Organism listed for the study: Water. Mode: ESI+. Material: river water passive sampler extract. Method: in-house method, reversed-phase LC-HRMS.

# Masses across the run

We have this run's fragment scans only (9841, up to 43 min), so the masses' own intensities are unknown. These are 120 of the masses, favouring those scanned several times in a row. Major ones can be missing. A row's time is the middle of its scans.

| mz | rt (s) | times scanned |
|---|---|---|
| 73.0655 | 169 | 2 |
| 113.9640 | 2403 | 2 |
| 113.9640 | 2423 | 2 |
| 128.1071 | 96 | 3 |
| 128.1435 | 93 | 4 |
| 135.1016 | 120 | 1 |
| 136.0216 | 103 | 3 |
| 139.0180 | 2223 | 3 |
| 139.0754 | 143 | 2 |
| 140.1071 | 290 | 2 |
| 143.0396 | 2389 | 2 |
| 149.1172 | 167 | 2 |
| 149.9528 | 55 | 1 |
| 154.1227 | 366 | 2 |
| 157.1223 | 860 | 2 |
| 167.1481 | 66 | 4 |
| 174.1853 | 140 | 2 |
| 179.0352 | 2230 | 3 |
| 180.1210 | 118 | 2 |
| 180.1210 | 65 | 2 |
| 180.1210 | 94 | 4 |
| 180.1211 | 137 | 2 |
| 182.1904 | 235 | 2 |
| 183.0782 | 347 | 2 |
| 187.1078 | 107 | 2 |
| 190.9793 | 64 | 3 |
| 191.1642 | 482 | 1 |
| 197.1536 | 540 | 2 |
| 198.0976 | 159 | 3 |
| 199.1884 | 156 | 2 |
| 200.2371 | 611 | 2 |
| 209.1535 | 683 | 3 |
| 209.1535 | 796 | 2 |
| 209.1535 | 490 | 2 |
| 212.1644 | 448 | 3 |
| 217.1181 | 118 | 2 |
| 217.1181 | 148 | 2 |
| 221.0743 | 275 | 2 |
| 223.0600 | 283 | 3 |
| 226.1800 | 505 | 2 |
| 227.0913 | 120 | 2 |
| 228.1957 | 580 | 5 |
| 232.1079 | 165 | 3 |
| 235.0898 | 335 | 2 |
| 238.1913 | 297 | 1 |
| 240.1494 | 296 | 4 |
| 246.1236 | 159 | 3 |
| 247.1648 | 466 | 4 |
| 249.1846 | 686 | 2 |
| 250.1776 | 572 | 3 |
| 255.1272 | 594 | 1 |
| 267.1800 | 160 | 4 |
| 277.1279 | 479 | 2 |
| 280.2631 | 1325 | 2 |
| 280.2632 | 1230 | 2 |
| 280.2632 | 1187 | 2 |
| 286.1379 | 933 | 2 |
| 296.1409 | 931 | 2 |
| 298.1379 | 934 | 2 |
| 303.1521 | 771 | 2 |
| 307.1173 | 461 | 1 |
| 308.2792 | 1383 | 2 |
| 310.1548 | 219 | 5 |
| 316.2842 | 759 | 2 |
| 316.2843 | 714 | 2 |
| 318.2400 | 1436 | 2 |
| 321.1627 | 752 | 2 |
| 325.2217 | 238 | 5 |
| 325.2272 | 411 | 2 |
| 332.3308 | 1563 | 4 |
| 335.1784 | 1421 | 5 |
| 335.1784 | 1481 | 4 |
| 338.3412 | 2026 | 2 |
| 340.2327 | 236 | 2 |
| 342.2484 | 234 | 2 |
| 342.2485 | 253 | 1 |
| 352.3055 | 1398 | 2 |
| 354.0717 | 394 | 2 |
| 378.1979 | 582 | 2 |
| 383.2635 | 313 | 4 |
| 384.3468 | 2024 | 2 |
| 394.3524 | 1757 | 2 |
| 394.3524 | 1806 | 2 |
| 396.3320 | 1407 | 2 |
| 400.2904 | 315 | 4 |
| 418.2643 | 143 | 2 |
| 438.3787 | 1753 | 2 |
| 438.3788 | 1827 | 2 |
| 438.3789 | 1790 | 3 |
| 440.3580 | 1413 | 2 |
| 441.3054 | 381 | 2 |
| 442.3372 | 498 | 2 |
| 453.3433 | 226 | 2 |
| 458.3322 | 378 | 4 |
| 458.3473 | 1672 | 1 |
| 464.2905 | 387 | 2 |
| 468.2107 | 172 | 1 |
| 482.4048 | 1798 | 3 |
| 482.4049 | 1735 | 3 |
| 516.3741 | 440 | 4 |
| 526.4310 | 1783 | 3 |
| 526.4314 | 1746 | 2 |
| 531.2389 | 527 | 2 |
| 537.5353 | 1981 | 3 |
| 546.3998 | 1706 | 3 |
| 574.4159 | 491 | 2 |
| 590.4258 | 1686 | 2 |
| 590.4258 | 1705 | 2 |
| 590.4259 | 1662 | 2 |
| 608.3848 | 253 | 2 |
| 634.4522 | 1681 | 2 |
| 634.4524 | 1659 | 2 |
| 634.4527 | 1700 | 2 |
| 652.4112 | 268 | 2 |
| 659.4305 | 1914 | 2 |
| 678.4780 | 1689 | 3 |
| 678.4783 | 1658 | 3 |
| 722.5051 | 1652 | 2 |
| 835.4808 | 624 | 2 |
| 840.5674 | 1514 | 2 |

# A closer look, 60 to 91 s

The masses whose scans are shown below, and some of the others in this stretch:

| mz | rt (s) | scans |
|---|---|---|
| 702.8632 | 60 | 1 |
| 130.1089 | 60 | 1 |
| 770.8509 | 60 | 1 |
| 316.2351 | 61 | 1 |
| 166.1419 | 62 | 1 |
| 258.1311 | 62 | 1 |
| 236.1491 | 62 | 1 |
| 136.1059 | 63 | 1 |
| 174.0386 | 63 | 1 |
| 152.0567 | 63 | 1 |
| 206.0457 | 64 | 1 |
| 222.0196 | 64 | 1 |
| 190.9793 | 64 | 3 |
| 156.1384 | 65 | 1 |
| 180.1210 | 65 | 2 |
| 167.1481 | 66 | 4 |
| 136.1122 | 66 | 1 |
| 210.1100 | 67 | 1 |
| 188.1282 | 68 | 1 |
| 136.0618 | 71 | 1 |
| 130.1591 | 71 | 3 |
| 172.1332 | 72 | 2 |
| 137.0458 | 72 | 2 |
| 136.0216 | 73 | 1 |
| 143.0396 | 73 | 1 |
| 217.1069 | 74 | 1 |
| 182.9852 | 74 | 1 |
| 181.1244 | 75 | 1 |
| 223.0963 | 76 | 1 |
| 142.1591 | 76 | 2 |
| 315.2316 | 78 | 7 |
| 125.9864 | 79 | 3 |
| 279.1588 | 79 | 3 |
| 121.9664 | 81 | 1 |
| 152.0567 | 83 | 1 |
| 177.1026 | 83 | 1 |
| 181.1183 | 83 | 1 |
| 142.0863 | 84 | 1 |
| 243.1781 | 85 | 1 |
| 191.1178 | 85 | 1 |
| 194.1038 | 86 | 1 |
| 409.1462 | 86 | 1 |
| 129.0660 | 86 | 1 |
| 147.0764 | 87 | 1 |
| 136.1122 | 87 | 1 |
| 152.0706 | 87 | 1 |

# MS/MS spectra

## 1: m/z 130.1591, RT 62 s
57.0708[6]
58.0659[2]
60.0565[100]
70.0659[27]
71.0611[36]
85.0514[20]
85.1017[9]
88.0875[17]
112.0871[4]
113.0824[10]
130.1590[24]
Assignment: Tentative composition C8H20N+. Some main peaks are unassigned, so the spectrum may be mixed.

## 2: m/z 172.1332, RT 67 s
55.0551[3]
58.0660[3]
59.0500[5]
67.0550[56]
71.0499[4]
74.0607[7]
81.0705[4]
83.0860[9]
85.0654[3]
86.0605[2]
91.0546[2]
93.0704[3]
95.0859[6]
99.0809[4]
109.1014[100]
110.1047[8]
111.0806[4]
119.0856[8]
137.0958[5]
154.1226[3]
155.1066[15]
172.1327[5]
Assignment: Ion formula C9H18NO2+; adduct and structure open. (p = 1.00).
Peaks:
  59.0500 C3H7O+
  67.0550 C5H7+
  81.0705 C6H9+ (C3H9NO2 lost)
  83.0860 C6H11+ (C3H7NO2 lost)
  95.0859 C7H11+ (C2H7NO2 lost)
  109.1014 C8H13+ (CH5NO2 lost)
  119.0856 C9H11+ (2 H2O + NH3 lost)
  137.0958 C9H13O+ (H2O + NH3 lost)
  155.1066 C9H15O2+ (NH3 lost)
  172.1327 C9H18NO2+ (precursor)

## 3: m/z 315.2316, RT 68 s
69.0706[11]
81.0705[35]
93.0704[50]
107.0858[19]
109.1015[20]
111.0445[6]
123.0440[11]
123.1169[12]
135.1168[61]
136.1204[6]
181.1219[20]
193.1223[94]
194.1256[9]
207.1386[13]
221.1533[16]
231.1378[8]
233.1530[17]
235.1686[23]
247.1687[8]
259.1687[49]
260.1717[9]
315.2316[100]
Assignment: Likely formula C21H30O2 ([M+H]+, ion C21H31O2+). (p = 0.95).
Peaks:
  69.0706 C5H9+
  81.0705 C6H9+
  93.0704 C7H9+
  107.0858 C8H11+
  109.1015 C8H13+
  111.0445 C6H7O2+
  123.0440 C7H7O2+
  123.1169 C9H15+
  135.1168 C10H15+
  181.1219 C11H17O2+
  193.1223 C12H17O2+
  207.1386 C13H19O2+
  221.1533 C14H21O2+ (C7H10 lost)
  231.1378 C15H19O2+ (C6H12 lost)
  233.1530 C15H21O2+ (C6H10 lost)
  235.1686 C15H23O2+ (C6H8 lost)
  247.1687 C16H23O2+ (C5H8 lost)
  259.1687 C17H23O2+ (C4H8 lost)
  315.2316 C21H31O2+ (precursor)
Ranked candidates for C21H30O2 [M+H]+:
  delta9-Tetrahydrocannabinol, CCCCCc1cc(O)c2c(c1)OC(C)(C)C1CCC(C)=CC21 0.21
  Cannabidiol, C=C(C)C1CCC(C)=CC1c1c(O)cc(CCCCC)cc1O 0.19
  Isotetrahydrocannabinol, C=C(C)C1CCC2(C)CC1c1c(O)cc(CCCCC)cc1O2 0.04
  C=C(C)C1CCC=C(C)C1c1c(O)cc(CCCCC)cc1O 0.04
  CC=CC1CCC(C)=CC1c1c(O)cc(CCCCC)cc1O 0.04
  none of these 0.48

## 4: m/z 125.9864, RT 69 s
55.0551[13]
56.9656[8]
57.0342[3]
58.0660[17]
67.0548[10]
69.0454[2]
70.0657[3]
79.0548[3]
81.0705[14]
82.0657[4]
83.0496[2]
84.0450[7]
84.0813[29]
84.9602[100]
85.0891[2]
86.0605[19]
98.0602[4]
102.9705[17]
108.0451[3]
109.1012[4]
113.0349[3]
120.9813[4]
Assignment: Reads as inorganic or metal-containing ion. This scan alone may not settle the call. (p = 0.78)

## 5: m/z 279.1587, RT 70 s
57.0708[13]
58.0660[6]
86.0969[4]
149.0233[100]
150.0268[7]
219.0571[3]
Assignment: Tentatively Dibutyl phthalate, CCCCOC(=O)c1ccccc1C(=O)OCCCC or a related isomer (C16H22O4, [M+H]+). (p = 0.64). Likely class: Benzene and substituted derivatives. This scan alone may not settle the call.
Peaks:
  57.0708 C4H9+
  149.0233 C8H5O3+

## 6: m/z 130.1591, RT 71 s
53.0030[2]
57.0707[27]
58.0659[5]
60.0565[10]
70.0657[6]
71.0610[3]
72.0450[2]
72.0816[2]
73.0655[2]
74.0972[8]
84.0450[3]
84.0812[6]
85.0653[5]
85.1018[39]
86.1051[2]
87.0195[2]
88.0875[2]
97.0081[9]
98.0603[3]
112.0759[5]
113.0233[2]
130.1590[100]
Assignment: Tentative composition C8H20N+. (p = 0.87). Likely class: Organonitrogen compounds.
Peaks:
  57.0707 C4H9+ (C4H11N lost)
  58.0659 C3H8N+ (C5H12 lost)
  72.0816 C4H10N+ (C4H10 lost)
  74.0972 C4H12N+ (C4H8 lost)
  85.1018 C6H13+ (C2H7N lost)
  130.1590 C8H20N+ (precursor)

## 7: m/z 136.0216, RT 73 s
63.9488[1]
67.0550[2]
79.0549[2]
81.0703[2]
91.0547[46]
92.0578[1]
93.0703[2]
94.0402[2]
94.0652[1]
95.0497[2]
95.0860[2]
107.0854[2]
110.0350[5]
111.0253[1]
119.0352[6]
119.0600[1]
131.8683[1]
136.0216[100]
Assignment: Tentative composition C7H6NS+. This spectrum alone may not be enough to confirm it.

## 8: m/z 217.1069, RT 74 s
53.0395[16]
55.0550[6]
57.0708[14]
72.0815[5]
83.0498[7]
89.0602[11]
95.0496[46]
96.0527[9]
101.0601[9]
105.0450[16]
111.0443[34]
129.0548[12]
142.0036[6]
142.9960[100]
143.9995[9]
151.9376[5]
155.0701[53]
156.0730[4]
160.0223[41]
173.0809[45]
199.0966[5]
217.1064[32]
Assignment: Tentative composition C10H17O5+. (p = 0.52).
Peaks:
  53.0395 C4H5+
  55.0550 C4H7+
  57.0708 C4H9+
  83.0498 C5H7O+
  89.0602 C4H9O2+
  95.0496 C6H7O+
  101.0601 C5H9O2+
  111.0443 C6H7O2+
  129.0548 C6H9O3+ (C4H8O2 lost)
  155.0701 C8H11O3+ (C2H6O2 lost)
  173.0809 C8H13O4+ (C2H4O lost)
  199.0966 C10H15O4+ (H2O lost)
  217.1064 C10H17O5+ (precursor)

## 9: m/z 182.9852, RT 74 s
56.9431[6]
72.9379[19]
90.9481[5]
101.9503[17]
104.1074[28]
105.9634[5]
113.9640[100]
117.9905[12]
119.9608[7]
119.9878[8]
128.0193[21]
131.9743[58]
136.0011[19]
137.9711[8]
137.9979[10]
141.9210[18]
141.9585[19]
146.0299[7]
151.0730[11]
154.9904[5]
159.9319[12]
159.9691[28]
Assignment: Reads as inorganic or metal-containing ion. This scan alone may not settle the call. (p = 0.78)

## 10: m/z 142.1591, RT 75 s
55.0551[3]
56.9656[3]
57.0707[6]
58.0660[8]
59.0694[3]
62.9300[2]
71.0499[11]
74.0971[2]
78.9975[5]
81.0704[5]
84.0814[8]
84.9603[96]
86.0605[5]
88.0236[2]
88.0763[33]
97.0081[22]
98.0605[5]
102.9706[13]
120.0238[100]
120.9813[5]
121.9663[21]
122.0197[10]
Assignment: Ion formula C9H20N+; adduct and structure open. This scan alone may not settle the call. Some main peaks are unassigned, so the spectrum may be mixed.

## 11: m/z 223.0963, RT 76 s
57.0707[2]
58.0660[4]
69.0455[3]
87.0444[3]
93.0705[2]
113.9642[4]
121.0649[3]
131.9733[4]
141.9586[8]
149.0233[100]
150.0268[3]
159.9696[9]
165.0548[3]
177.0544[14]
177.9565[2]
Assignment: [M+H]+ of C12H14O4; probably Diethyl phthalate, CCOC(=O)c1ccccc1C(=O)OCC or a near isomer. (p = 0.87). Likely class: Benzene and substituted derivatives.
Peaks:
  149.0233 C8H5O3+ (C4H10O lost)
  177.0544 C10H9O3+ (C2H6O lost)
Ranked candidates for C12H14O4 [M+H]+:
  Diethyl phthalate, CCOC(=O)c1ccccc1C(=O)OCC 0.46
  none of these 0.54

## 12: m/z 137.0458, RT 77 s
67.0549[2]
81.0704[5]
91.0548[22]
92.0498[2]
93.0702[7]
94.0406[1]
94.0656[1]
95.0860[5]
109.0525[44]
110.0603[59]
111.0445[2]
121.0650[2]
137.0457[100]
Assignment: Tentative composition C5H5N4O+. This spectrum alone may not be enough to confirm it.

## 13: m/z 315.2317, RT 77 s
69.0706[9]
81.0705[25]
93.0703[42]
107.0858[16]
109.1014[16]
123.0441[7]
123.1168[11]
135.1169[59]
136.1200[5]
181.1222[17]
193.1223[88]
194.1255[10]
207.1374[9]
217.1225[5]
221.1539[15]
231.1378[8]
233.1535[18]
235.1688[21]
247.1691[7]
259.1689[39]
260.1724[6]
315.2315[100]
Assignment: Likely formula C21H30O2 ([M+H]+, ion C21H31O2+). (p = 0.95).
Peaks:
  69.0706 C5H9+
  81.0705 C6H9+
  93.0703 C7H9+
  107.0858 C8H11+
  109.1014 C8H13+
  123.0441 C7H7O2+
  123.1168 C9H15+
  135.1169 C10H15+
  181.1222 C11H17O2+
  193.1223 C12H17O2+
  207.1374 C13H19O2+
  217.1225 C14H17O2+ (C7H14 lost)
  221.1539 C14H21O2+ (C7H10 lost)
  231.1378 C15H19O2+ (C6H12 lost)
  233.1535 C15H21O2+ (C6H10 lost)
  235.1688 C15H23O2+ (C6H8 lost)
  247.1691 C16H23O2+ (C5H8 lost)
  259.1689 C17H23O2+ (C4H8 lost)
  315.2315 C21H31O2+ (precursor)
Ranked candidates for C21H30O2 [M+H]+:
  delta9-Tetrahydrocannabinol, CCCCCc1cc(O)c2c(c1)OC(C)(C)C1CCC(C)=CC21 0.21
  Cannabidiol, C=C(C)C1CCC(C)=CC1c1c(O)cc(CCCCC)cc1O 0.19
  Isotetrahydrocannabinol, C=C(C)C1CCC2(C)CC1c1c(O)cc(CCCCC)cc1O2 0.04
  C=C(C)C1CCC=C(C)C1c1c(O)cc(CCCCC)cc1O 0.04
  CC=CC1CCC(C)=CC1c1c(O)cc(CCCCC)cc1O 0.04
  none of these 0.48

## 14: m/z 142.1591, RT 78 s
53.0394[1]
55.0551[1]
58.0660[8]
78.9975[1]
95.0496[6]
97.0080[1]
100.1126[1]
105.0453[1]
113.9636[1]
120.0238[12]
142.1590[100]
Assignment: Ion formula C9H20N+; adduct and structure open. This scan alone may not settle the call.

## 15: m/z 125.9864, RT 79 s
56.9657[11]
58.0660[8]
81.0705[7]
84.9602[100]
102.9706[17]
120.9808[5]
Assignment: Reads as calcium adduct ion (CaC3H4NO2+). (p = 0.65)

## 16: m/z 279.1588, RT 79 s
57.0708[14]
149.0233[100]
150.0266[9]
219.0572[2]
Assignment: Likely formula C16H22O4 ([M+H]+, ion C16H23O4+). (p = 1.00). Likely class: Benzene and substituted derivatives.
Peaks:
  57.0708 C4H9+
  149.0233 C8H5O3+

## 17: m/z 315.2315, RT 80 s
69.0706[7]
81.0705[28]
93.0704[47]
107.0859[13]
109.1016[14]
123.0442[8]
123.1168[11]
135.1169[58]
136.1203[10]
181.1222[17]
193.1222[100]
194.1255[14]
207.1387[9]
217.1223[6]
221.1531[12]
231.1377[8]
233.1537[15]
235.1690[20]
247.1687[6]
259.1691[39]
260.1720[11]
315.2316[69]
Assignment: Likely formula C21H30O2 ([M+H]+, ion C21H31O2+). (p = 0.95).
Peaks:
  69.0706 C5H9+
  81.0705 C6H9+
  93.0704 C7H9+
  107.0859 C8H11+
  109.1016 C8H13+
  123.0442 C7H7O2+
  123.1168 C9H15+
  135.1169 C10H15+
  181.1222 C11H17O2+
  193.1222 C12H17O2+
  207.1387 C13H19O2+
  217.1223 C14H17O2+ (C7H14 lost)
  221.1531 C14H21O2+ (C7H10 lost)
  231.1377 C15H19O2+ (C6H12 lost)
  233.1537 C15H21O2+ (C6H10 lost)
  235.1690 C15H23O2+ (C6H8 lost)
  247.1687 C16H23O2+ (C5H8 lost)
  259.1691 C17H23O2+ (C4H8 lost)
  315.2316 C21H31O2+ (precursor)
Ranked candidates for C21H30O2 [M+H]+:
  delta9-Tetrahydrocannabinol, CCCCCc1cc(O)c2c(c1)OC(C)(C)C1CCC(C)=CC21 0.21
  Cannabidiol, C=C(C)C1CCC(C)=CC1c1c(O)cc(CCCCC)cc1O 0.19
  Isotetrahydrocannabinol, C=C(C)C1CCC2(C)CC1c1c(O)cc(CCCCC)cc1O2 0.04
  C=C(C)C1CCC=C(C)C1c1c(O)cc(CCCCC)cc1O 0.04
  CC=CC1CCC(C)=CC1c1c(O)cc(CCCCC)cc1O 0.04
  none of these 0.48

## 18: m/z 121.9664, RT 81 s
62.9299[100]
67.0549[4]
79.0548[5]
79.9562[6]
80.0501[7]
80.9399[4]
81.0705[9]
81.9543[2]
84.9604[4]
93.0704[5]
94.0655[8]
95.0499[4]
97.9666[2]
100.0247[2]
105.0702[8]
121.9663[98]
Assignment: Unassigned.

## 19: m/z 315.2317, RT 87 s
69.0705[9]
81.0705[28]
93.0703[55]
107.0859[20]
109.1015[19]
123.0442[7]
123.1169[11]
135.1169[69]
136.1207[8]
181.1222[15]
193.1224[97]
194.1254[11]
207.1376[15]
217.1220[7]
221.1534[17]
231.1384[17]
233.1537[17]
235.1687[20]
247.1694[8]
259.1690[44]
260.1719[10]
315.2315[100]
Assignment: Likely formula C21H30O2 ([M+H]+, ion C21H31O2+). (p = 0.95).
Peaks:
  69.0705 C5H9+
  81.0705 C6H9+
  93.0703 C7H9+
  107.0859 C8H11+
  109.1015 C8H13+
  123.0442 C7H7O2+
  123.1169 C9H15+
  135.1169 C10H15+
  181.1222 C11H17O2+
  193.1224 C12H17O2+
  207.1376 C13H19O2+
  217.1220 C14H17O2+ (C7H14 lost)
  221.1534 C14H21O2+ (C7H10 lost)
  231.1384 C15H19O2+ (C6H12 lost)
  233.1537 C15H21O2+ (C6H10 lost)
  235.1687 C15H23O2+ (C6H8 lost)
  247.1694 C16H23O2+ (C5H8 lost)
  259.1690 C17H23O2+ (C4H8 lost)
  315.2315 C21H31O2+ (precursor)
Ranked candidates for C21H30O2 [M+H]+:
  delta9-Tetrahydrocannabinol, CCCCCc1cc(O)c2c(c1)OC(C)(C)C1CCC(C)=CC21 0.21
  Cannabidiol, C=C(C)C1CCC(C)=CC1c1c(O)cc(CCCCC)cc1O 0.19
  Isotetrahydrocannabinol, C=C(C)C1CCC2(C)CC1c1c(O)cc(CCCCC)cc1O2 0.04
  C=C(C)C1CCC=C(C)C1c1c(O)cc(CCCCC)cc1O 0.04
  CC=CC1CCC(C)=CC1c1c(O)cc(CCCCC)cc1O 0.04
  none of these 0.48

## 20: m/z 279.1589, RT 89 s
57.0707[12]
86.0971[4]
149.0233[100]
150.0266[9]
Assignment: Tentatively Dibutyl phthalate, CCCCOC(=O)c1ccccc1C(=O)OCCCC or a related isomer (C16H22O4, [M+H]+). (p = 0.68). Likely class: Benzene and substituted derivatives.
Peaks:
  57.0707 C4H9+
  149.0233 C8H5O3+

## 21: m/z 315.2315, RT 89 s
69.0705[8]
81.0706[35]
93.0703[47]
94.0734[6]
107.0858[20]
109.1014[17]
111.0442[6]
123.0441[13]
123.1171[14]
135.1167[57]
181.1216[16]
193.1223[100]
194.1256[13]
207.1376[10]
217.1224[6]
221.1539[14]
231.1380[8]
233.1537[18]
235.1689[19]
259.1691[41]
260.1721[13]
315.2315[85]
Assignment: Likely formula C21H30O2 ([M+H]+, ion C21H31O2+). (p = 0.95).
Peaks:
  69.0705 C5H9+
  81.0706 C6H9+
  93.0703 C7H9+
  107.0858 C8H11+
  109.1014 C8H13+
  111.0442 C6H7O2+
  123.0441 C7H7O2+
  123.1171 C9H15+
  135.1167 C10H15+
  181.1216 C11H17O2+
  193.1223 C12H17O2+
  207.1376 C13H19O2+
  217.1224 C14H17O2+ (C7H14 lost)
  221.1539 C14H21O2+ (C7H10 lost)
  231.1380 C15H19O2+ (C6H12 lost)
  233.1537 C15H21O2+ (C6H10 lost)
  235.1689 C15H23O2+ (C6H8 lost)
  259.1691 C17H23O2+ (C4H8 lost)
  315.2315 C21H31O2+ (precursor)
Ranked candidates for C21H30O2 [M+H]+:
  delta9-Tetrahydrocannabinol, CCCCCc1cc(O)c2c(c1)OC(C)(C)C1CCC(C)=CC21 0.21
  Cannabidiol, C=C(C)C1CCC(C)=CC1c1c(O)cc(CCCCC)cc1O 0.19
  Isotetrahydrocannabinol, C=C(C)C1CCC2(C)CC1c1c(O)cc(CCCCC)cc1O2 0.04
  C=C(C)C1CCC=C(C)C1c1c(O)cc(CCCCC)cc1O 0.04
  CC=CC1CCC(C)=CC1c1c(O)cc(CCCCC)cc1O 0.04
  none of these 0.48

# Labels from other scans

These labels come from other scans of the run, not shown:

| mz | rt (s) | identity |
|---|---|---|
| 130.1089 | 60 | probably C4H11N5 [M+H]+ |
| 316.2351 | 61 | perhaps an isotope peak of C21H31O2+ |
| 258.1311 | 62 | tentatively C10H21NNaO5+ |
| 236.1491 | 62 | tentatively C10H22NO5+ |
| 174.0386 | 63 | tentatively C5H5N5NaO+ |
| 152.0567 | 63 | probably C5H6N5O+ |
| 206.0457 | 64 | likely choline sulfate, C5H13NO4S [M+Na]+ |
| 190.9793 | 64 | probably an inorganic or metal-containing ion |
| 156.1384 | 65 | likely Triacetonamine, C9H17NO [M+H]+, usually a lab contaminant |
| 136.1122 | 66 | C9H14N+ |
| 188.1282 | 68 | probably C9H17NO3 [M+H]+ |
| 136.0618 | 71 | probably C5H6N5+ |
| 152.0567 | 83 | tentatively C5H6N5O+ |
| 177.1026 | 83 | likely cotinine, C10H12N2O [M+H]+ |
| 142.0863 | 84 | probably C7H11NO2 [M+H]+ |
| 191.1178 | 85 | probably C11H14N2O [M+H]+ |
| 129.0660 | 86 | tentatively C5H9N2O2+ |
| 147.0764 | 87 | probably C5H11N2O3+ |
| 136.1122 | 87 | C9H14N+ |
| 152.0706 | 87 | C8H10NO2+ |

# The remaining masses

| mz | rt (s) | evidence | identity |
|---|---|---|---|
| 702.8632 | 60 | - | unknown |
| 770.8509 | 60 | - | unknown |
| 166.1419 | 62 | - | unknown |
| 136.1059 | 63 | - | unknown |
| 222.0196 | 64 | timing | probably [M+K]+ of the molecule that gives 206.0457 (likely choline sulfate) |
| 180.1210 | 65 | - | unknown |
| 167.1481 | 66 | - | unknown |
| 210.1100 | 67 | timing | probably [M+Na]+ of the molecule that gives 188.1282 (C9H17NO3) |
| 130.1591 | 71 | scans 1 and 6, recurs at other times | tentatively C8H20N+ (the spectrum may be mixed) (perhaps background, or a peak's tail) |
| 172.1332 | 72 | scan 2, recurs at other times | C9H18NO2+ (perhaps background, or a peak's tail) |
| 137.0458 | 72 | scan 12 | tentatively C5H5N4O+ |
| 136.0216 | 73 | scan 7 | tentatively C7H6NS+ |
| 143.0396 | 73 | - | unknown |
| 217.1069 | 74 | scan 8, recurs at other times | tentatively C10H17O5+ (perhaps background, or a peak's tail) |
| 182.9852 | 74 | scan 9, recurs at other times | probably an inorganic or metal-containing ion (perhaps background, or a peak's tail) |
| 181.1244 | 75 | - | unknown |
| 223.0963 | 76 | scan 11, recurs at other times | likely Diethyl phthalate or an isomer, C12H14O4 [M+H]+, usually a lab contaminant (perhaps background, or a peak's tail) |
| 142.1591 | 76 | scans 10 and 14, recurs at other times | probably C9H20N+ (the spectrum may be mixed) (perhaps background, or a peak's tail) |
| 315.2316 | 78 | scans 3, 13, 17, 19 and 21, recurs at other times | probably C21H30O2 [M+H]+ (perhaps background, or a peak's tail) |
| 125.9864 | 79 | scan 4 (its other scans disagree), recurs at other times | probably an inorganic or metal-containing ion (perhaps background, or a peak's tail) |
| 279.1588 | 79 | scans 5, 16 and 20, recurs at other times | tentatively Dibutyl phthalate or an isomer, C16H22O4 [M+H]+, usually a lab contaminant (perhaps background, or a peak's tail) |
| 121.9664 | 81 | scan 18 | unknown |
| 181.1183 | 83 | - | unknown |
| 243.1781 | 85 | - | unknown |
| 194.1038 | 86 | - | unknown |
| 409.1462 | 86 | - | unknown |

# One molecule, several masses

- At 64 s, 2 masses probably come from one molecule, likely choline sulfate (C5H13NO4S): 206.0457 [M+Na]+ and 222.0196 [M+K]+.
- At 68 s, 2 masses probably come from one molecule, C9H17NO3: 188.1282 [M+H]+ and 210.1100 [M+Na]+.